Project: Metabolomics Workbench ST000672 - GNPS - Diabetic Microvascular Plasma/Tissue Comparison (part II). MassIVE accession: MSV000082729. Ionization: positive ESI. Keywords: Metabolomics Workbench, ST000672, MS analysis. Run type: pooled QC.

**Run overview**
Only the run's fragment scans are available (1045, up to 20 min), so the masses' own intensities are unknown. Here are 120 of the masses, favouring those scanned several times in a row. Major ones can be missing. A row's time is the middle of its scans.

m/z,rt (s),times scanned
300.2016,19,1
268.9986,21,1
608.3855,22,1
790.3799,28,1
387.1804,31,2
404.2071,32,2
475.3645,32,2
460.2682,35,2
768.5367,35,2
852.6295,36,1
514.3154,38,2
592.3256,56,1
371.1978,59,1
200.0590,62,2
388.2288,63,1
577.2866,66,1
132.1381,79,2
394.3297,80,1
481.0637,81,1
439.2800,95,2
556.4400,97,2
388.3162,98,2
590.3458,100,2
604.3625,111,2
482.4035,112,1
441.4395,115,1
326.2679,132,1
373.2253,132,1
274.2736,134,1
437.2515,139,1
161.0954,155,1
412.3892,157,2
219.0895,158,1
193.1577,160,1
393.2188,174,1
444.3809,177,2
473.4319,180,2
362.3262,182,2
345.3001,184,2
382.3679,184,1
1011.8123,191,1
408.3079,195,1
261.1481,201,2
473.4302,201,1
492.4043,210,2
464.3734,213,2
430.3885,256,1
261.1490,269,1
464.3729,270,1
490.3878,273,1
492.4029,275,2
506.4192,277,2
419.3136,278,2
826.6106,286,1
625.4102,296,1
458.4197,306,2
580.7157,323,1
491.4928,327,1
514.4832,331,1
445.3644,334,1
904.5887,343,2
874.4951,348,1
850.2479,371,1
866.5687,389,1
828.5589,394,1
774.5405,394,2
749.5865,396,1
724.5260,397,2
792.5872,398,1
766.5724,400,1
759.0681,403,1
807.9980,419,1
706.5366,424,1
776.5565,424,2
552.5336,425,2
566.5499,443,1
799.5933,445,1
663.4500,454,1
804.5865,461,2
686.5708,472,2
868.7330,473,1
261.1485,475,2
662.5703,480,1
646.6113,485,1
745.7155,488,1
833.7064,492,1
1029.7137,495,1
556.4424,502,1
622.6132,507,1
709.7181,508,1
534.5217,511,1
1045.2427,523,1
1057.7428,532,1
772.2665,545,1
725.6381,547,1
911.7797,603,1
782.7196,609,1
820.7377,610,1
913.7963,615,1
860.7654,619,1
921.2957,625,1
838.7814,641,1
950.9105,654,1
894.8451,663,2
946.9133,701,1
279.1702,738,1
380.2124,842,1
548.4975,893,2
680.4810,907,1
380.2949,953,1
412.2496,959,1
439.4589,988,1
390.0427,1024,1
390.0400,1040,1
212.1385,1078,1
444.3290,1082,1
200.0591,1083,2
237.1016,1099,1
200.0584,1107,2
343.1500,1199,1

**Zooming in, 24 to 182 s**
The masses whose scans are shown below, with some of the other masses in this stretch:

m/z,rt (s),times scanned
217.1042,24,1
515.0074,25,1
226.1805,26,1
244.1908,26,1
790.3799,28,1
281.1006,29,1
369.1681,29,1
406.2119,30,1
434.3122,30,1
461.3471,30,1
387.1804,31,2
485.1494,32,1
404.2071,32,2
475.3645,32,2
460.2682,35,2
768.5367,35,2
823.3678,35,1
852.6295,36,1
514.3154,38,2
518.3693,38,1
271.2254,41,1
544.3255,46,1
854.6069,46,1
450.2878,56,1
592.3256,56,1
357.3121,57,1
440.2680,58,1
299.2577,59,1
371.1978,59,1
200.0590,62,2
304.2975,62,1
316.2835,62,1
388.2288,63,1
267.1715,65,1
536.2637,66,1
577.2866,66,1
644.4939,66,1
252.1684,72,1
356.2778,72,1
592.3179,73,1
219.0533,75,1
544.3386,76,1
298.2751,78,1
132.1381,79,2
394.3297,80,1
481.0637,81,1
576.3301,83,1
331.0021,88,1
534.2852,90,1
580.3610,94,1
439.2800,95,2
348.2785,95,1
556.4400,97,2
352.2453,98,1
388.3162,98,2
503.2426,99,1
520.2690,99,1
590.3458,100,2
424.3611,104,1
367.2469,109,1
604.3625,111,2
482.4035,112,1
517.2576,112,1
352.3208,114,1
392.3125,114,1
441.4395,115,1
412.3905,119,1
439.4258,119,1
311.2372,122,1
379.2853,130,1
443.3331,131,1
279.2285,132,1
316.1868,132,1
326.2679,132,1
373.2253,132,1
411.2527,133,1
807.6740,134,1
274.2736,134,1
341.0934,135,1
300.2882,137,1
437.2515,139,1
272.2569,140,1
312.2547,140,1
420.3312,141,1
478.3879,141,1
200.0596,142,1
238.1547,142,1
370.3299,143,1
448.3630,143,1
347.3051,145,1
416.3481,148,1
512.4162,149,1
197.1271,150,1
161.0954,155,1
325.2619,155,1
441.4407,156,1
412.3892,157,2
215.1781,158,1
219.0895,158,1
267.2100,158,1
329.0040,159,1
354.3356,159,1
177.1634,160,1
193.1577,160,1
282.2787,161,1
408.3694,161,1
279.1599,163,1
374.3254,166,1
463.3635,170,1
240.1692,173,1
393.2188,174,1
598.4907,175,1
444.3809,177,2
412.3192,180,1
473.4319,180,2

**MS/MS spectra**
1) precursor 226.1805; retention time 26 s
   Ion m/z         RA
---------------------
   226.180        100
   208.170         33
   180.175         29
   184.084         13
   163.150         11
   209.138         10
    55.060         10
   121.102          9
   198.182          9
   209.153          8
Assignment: The ion is C13H24NO2+. Estimated probability 0.98.
Peaks: 226.180 = C13H24NO2+ (precursor); 209.153 = C13H21O2+; 208.170 = C13H22NO+; 180.175 = C12H22N+; 121.102 = C9H13+

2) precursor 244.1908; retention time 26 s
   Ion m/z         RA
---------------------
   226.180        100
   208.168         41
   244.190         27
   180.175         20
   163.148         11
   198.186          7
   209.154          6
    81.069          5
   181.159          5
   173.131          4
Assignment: Likely formula C13H25NO3 ([M+H]+, ion C13H26NO3+). Estimated probability 0.98. Likely class: Fatty Acyls.
Structure candidates for C13H25NO3 [M+H]+, most likely first: 13-amino-13-oxotridecanoic acid, NC(=O)CCCCCCCCCCCC(=O)O (in silico) (0.21); none of these (0.79)
Peaks: 244.190 = C13H26NO3+ (precursor); 226.180 = C13H24NO2+; 209.154 = C13H21O2+; 208.168 = C13H22NO+; 198.186 = C12H24NO+; 181.159 = C12H21O+; 180.175 = C12H22N+; 163.148 = C12H19+; 81.069 = C6H9+

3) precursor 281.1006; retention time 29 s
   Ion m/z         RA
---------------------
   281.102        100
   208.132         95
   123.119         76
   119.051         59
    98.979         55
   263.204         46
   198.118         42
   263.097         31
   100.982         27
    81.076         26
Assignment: No annotation.

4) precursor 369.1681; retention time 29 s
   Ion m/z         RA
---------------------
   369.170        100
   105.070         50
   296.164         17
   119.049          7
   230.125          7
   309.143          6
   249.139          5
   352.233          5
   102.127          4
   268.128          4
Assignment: The ion is C22H25O5+. Another ion of the same compound would help confirm this. Estimated probability 0.93.
Peaks: 369.170 = C22H25O5+ (precursor); 119.049 = C8H7O+; 105.070 = C8H9+

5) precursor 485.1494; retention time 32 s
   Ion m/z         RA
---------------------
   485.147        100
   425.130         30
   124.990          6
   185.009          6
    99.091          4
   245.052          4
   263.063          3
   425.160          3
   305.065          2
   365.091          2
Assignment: Neutral losses: C2H4O2 to 425.130. Low-mass fragments fit 99.091 C5H11N2+.

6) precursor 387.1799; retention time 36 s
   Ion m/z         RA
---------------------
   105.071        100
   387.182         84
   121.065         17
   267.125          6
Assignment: The ion is C22H27O6+. Estimated probability 0.99.
Peaks: 387.182 = C22H27O6+ (precursor); 267.125 = C14H19O5+; 121.065 = C8H9O+; 105.071 = C8H9+

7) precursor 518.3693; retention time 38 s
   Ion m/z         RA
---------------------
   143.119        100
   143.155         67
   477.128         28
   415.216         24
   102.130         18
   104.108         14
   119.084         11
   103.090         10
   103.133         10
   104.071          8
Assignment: Low-mass fragments fit 143.155 C8H19N2+, 143.119 C7H15N2O+, 104.071 C4H10NO2+.

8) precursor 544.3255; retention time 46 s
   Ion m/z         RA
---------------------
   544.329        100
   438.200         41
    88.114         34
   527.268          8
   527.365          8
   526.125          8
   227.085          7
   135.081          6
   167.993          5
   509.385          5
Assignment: No annotation.

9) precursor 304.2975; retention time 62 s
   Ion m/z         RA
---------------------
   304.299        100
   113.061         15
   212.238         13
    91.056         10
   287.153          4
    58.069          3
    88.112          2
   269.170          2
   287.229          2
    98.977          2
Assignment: The ion is C21H38N+. This scan alone may not settle the call.

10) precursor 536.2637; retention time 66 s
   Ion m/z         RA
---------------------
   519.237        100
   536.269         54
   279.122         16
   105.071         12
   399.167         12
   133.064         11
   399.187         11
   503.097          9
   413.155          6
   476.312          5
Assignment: Neutral losses: NH3 to 519.237. Low-mass fragments fit 105.071 C8H9+. Candidate ion formulas, none certain: C29H37F3NO5+, score 0.15.

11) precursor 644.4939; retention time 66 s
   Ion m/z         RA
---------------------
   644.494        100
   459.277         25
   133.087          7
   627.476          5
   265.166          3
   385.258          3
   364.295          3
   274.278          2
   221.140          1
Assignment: Likely formula C32H66O11 ([M+NH4]+, ion C32H70NO11+). Estimated probability 0.90. Likely class: Organooxygen compounds.
Structure candidates for C32H66O11 [M+NH4]+, most likely first: CCCCCCCCCCCCOCCOCCOCCOCCOCCOCCOCCOCCOCCOCCO (0.18); CCCCCCCCCCC(C)OCCOCCOCCOCCOCCOCCOCCOCCOCCOCCO (in silico) (0.03); none of these (0.79)
Peaks: 644.494 = C32H70NO11+ (precursor); 459.277 = C20H43O11+; 265.166 = C12H25O6+; 221.140 = C10H21O5+; 133.087 = C6H13O3+

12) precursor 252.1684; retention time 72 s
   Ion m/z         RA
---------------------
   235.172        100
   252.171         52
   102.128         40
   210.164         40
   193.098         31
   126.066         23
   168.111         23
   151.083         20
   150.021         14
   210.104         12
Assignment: Low-mass fragments fit 102.128 C6H16N+.

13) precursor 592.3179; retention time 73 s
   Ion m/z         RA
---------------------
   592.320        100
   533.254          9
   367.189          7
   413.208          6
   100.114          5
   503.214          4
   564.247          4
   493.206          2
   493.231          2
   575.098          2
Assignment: A weak lead: LPC 22:6, C30H50NO7P, [M+Na]+. What was isolated is the M+2 isotope of that ion. Estimated probability 0.56.

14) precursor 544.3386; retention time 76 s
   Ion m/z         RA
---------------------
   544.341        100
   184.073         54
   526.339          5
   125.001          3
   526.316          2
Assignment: A weak lead: LPC 20:4, C28H50NO7P, [M+H]+. Estimated probability 0.52.
Peaks: 544.341 = C28H51NO7P+ (precursor); 184.073 = C5H15NO4P+; 125.001 = C2H6O4P+

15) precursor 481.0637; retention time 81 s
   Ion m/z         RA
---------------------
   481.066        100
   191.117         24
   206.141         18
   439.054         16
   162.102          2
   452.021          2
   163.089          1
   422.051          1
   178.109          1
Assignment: [M+H]+ of C18H19BrN6O5; best candidate, uncertain: CCN(CC)c1ccc(N=Nc2c(Br)cc([N+](=O)[O-])cc2[N+](=O)[O-])c(NC(C)=O)c1. What was isolated is the M+2 isotope of that ion. Estimated probability 0.61.

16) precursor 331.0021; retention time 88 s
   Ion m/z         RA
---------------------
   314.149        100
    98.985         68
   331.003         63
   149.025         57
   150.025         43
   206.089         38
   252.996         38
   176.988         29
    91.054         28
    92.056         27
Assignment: Low-mass fragments fit 91.054 C7H7+.

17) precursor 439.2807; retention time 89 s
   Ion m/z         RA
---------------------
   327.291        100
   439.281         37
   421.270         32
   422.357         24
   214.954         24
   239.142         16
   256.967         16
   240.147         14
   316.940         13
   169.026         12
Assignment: Ion formula probably C21H44O7P+. This scan alone may not settle the call. Estimated probability 0.68.
Structure candidates for C21H43O7P [M+H]+, most likely first: CCCCCCCCCCCCCCCCC(=O)OCC(O)COP(=O)(O)OC (in silico) (0.11); none of these (0.89)
Peaks: 439.281 = C21H44O7P+ (precursor); 421.270 = C21H42O6P+; 327.291 = C20H39O3+; 169.026 = C4H10O5P+

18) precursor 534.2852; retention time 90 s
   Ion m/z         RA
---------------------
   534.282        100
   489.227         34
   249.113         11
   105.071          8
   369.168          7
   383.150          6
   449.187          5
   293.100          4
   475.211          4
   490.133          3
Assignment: Neutral losses: C2H7N to 489.227, C3H9N to 475.211. Low-mass fragments fit 105.071 C8H9+. Candidate ion formulas, none certain: C32H40NO6+, score 0.16.

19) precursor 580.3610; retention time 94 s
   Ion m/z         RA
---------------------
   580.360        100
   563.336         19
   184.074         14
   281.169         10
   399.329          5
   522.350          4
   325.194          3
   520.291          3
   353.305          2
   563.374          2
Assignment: A weak lead: PC 20:1;O, C28H54NO9P, [M+H]+. Another ion of the same compound would help confirm this. Estimated probability 0.68.
Peaks: 580.360 = C28H55NO9P+ (precursor); 563.336 = C28H52O9P+; 353.305 = C22H41O3+; 184.074 = C5H15NO4P+

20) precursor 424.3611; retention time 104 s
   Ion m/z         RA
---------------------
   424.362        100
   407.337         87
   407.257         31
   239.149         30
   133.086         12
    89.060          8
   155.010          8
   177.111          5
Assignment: Likely Laureth-5, CCCCCCCCCCCCOCCOCCOCCOCCOCCO or a close isomer (C22H46O6, [M+NH4]+). Estimated probability 0.77. Likely class: Organooxygen compounds.
Peaks: 424.362 = C22H50NO6+ (precursor); 407.337 = C22H47O6+; 239.149 = C10H23O6+

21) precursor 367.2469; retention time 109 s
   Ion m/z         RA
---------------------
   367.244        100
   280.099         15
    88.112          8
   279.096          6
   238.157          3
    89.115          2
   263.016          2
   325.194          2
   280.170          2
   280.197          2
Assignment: Low-mass fragments fit 88.112 C5H14N+.

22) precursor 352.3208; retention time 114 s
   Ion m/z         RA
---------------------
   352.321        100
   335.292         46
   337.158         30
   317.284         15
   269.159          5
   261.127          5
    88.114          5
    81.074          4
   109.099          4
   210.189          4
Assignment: The ion is C22H42NO2+. Estimated probability 0.92.
Peaks: 352.321 = C22H42NO2+ (precursor); 335.292 = C22H39O2+; 317.284 = C22H37O+

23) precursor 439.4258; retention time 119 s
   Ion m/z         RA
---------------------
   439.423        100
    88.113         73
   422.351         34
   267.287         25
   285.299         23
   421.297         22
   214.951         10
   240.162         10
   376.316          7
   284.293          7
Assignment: Low-mass fragments fit 88.113 C5H14N+.

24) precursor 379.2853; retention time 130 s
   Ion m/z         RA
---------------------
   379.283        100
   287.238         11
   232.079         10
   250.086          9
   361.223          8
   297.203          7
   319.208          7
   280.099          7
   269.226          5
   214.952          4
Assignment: Ion formula probably C23H39O4+. This scan alone may not settle the call.

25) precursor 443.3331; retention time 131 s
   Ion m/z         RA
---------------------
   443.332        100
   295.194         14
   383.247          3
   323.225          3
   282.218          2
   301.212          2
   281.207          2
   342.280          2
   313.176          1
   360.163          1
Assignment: The ion is C23H48NaO6+. Another ion of the same compound would help confirm this.

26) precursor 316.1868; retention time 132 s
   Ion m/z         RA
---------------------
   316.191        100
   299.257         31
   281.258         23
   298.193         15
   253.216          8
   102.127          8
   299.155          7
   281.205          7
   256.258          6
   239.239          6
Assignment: Low-mass fragments fit 102.127 C6H16N+.

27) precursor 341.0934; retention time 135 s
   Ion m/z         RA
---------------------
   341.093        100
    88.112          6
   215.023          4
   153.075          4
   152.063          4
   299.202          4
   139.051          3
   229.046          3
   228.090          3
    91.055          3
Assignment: Low-mass fragments fit 91.055 C7H7+, 88.112 C5H14N+.

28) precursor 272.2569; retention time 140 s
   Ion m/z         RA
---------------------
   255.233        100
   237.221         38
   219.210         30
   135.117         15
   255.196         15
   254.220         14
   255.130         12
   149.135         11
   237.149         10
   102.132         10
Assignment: The ion is C16H34NO2+. Estimated probability 1.00.
Peaks: 255.233 = C16H31O2+; 237.221 = C16H29O+; 219.210 = C16H27+; 135.117 = C10H15+

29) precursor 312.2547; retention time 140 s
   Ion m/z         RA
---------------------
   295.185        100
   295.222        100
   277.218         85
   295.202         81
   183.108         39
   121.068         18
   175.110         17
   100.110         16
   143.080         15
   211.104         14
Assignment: Neutral losses: H2O + NH3 to 277.218.

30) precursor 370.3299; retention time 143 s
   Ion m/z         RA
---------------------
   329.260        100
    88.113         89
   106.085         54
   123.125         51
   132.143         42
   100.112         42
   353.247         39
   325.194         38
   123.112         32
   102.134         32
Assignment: Ion formula probably C22H44NO3+.

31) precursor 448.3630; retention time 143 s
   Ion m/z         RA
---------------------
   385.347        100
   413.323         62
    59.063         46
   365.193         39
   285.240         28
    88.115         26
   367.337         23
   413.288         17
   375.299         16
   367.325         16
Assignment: Ion formula probably C24H50NO6+.

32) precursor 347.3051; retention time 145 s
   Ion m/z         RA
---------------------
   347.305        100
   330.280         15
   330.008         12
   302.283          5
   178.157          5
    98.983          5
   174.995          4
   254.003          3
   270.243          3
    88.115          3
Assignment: Ion formula probably C22H39N2O+.

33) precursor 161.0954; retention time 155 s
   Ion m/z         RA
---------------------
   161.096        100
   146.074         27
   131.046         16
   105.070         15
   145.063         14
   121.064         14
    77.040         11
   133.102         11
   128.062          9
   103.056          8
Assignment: The ion is C11H13O+. Estimated probability 1.00.
Peaks: 161.096 = C11H13O+ (precursor); 146.074 = C10H10O+•; 133.102 = C10H13+; 128.062 = C10H8+•; 121.064 = C8H9O+; 105.070 = C8H9+

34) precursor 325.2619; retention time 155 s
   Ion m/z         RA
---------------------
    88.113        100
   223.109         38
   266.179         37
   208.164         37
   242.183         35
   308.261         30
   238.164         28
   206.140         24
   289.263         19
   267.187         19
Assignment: Low-mass fragments fit 88.113 C5H14N+.

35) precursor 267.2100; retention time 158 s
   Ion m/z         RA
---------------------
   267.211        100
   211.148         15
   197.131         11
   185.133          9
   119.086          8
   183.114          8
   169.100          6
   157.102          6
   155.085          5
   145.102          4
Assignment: The ion is C20H27+. Estimated probability 1.00.
Peaks: 267.211 = C20H27+ (precursor); 211.148 = C16H19+; 197.131 = C15H17+; 185.133 = C14H17+; 169.100 = C13H13+; 157.102 = C12H13+; 155.085 = C12H11+; 145.102 = C11H13+; 119.086 = C9H11+

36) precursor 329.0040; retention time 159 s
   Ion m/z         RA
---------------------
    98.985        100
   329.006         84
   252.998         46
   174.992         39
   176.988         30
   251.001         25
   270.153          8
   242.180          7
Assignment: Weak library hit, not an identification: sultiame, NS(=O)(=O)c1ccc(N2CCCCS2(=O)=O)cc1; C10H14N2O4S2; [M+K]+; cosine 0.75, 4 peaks.

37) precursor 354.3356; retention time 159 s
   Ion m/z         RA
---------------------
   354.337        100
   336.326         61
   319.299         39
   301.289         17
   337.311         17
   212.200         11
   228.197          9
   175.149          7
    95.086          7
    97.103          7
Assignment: The ion is C22H44NO2+. Estimated probability 1.00.
Peaks: 354.337 = C22H44NO2+ (precursor); 337.311 = C22H41O2+; 336.326 = C22H42NO+; 319.299 = C22H39O+; 301.289 = C22H37+; 228.197 = C13H26NO2+; 212.200 = C13H26NO+; 175.149 = C13H19+; 95.086 = C7H11+

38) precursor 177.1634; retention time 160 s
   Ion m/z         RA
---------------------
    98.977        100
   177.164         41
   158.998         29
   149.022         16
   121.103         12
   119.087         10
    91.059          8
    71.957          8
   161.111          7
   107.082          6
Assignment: Ion formula probably C13H21+. This spectrum alone may not be enough to confirm it. Much of the strong signal is not assigned to this ion.

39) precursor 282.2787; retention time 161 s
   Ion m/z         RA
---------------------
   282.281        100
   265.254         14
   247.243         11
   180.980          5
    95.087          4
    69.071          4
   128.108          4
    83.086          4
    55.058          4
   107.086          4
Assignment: The ion is C18H36NO+. Estimated probability 1.00.
Peaks: 282.281 = C18H36NO+ (precursor); 265.254 = C18H33O+; 247.243 = C18H31+; 128.108 = C7H14NO+; 107.086 = C8H11+; 95.087 = C7H11+; 83.086 = C6H11+; 69.071 = C5H9+

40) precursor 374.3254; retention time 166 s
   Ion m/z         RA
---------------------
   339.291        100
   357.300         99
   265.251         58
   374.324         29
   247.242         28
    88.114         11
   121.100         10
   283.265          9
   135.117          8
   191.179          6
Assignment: The ion is C21H44NO4+. Estimated probability 1.00. Likely class: Glycerolipids.
Peaks: 374.324 = C21H44NO4+ (precursor); 357.300 = C21H41O4+; 339.291 = C21H39O3+; 283.265 = C18H35O2+; 265.251 = C18H33O+; 247.242 = C18H31+; 191.179 = C14H23+; 135.117 = C10H15+; 121.100 = C9H13+

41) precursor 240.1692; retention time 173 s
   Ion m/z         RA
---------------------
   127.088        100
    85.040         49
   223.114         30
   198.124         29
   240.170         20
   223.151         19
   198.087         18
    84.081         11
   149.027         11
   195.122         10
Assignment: Neutral losses: C3H6 to 198.124. Low-mass fragments fit 85.040 C3H5N2O+, 84.081 C5H10N+.

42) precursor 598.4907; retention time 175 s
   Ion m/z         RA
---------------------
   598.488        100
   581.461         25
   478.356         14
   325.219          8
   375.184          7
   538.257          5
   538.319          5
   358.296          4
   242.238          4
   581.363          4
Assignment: Ion formula probably C31H68NO9+. This scan alone may not settle the call.

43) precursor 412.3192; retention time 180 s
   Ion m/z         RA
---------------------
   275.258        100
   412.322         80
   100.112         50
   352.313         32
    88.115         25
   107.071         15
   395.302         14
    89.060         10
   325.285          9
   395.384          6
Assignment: Low-mass fragments fit 107.071 C4H11O3+, 100.112 C6H14N+, 89.060 C4H9O2+.

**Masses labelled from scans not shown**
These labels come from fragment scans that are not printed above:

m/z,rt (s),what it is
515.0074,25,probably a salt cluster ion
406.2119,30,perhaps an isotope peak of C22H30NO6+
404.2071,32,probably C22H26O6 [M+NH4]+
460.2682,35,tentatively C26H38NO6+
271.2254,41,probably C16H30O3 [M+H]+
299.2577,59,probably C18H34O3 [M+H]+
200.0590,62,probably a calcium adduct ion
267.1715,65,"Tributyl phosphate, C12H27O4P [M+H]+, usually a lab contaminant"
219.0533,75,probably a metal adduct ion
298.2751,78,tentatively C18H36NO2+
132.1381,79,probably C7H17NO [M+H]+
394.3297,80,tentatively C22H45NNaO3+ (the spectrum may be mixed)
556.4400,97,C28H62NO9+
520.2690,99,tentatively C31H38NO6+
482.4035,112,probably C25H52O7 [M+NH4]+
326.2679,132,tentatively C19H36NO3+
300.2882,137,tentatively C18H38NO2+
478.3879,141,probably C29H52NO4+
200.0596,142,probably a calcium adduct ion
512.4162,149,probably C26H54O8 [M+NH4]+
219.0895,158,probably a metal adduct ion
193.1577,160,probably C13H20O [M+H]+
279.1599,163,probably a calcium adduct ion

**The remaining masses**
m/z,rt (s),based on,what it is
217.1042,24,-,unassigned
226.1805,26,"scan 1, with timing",probably [M+H-H2O]+ of the molecule that gives 244.1908 (C13H25NO3)
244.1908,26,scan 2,probably C13H25NO3 [M+H]+
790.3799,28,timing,probably [2M+NH4]+ of the molecule that gives 404.2071 (C22H26O6)
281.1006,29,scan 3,unassigned
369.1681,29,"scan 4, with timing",probably [M+H-H2O]+ of the molecule that gives 404.2071 (C22H26O6)
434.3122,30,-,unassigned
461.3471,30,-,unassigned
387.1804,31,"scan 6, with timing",probably [M+H]+ of the molecule that gives 404.2071 (C22H26O6)
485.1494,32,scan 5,unassigned
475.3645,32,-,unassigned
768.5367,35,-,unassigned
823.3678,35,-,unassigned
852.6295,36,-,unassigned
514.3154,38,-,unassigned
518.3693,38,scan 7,unassigned
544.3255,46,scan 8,unassigned
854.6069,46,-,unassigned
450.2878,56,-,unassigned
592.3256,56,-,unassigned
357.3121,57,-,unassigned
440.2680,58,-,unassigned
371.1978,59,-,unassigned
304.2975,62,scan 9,probably C21H38N+
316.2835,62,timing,probably [M+NH4]+ of the molecule that gives 299.2577 (C18H34O3)
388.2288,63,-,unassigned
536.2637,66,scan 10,unassigned
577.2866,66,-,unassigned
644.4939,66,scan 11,probably C32H66O11 [M+NH4]+
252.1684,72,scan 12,unassigned
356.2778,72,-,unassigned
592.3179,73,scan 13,perhaps an isotope peak of C30H50NNaO7P+
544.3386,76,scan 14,"tentatively LPC 20:4, C28H50NO7P [M+H]+"
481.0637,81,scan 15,perhaps an isotope peak of C18H20BrN6O5+
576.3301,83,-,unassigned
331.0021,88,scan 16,unassigned
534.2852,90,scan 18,unassigned
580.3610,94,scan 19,"tentatively PC 20:1;O, C28H54NO9P [M+H]+"
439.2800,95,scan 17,tentatively C21H44O7P+
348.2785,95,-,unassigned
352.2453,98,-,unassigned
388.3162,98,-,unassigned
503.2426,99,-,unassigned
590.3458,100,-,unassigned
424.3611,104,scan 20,"likely Laureth-5 or an isomer, C22H46O6 [M+NH4]+, usually a lab contaminant"
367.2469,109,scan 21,unassigned
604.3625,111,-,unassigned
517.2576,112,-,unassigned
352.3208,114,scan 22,C22H42NO2+
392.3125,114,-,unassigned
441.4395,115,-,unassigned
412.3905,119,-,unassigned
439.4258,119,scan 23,unassigned
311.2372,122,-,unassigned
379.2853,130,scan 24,tentatively C23H39O4+
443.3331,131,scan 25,probably C23H48NaO6+
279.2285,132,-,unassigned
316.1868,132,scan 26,unassigned
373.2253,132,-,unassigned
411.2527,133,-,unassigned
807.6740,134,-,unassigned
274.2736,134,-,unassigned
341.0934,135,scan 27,unassigned
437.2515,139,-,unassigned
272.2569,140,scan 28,C16H34NO2+
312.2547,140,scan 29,unassigned
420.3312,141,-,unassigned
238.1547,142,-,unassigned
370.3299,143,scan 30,tentatively C22H44NO3+
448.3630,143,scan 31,tentatively C24H50NO6+
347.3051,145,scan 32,tentatively C22H39N2O+
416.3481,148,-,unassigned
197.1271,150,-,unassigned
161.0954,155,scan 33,C11H13O+
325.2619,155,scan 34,unassigned
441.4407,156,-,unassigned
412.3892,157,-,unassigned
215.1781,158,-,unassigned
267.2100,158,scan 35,C20H27+
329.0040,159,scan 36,unassigned
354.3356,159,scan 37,C22H44NO2+
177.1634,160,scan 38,tentatively C13H21+ (the spectrum may be mixed)
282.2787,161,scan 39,C18H36NO+
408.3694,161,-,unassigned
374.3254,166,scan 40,C21H44NO4+
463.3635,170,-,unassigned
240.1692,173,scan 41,unassigned
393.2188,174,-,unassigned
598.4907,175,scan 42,tentatively C31H68NO9+
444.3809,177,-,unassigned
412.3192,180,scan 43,unassigned
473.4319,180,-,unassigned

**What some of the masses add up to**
- At 26 s, 2 masses probably come from one molecule, C13H25NO3: 244.1908 [M+H]+ and 226.1805 [M+H-H2O]+.
- At 32 s, 4 masses probably come from one molecule, C22H26O6: 404.2071 [M+NH4]+, 387.1804 [M+H]+, 369.1681 [M+H-H2O]+ and 790.3799 [2M+NH4]+.
- At 59 s, 2 masses probably come from one molecule, C18H34O3: 299.2577 [M+H]+ and 316.2835 [M+NH4]+.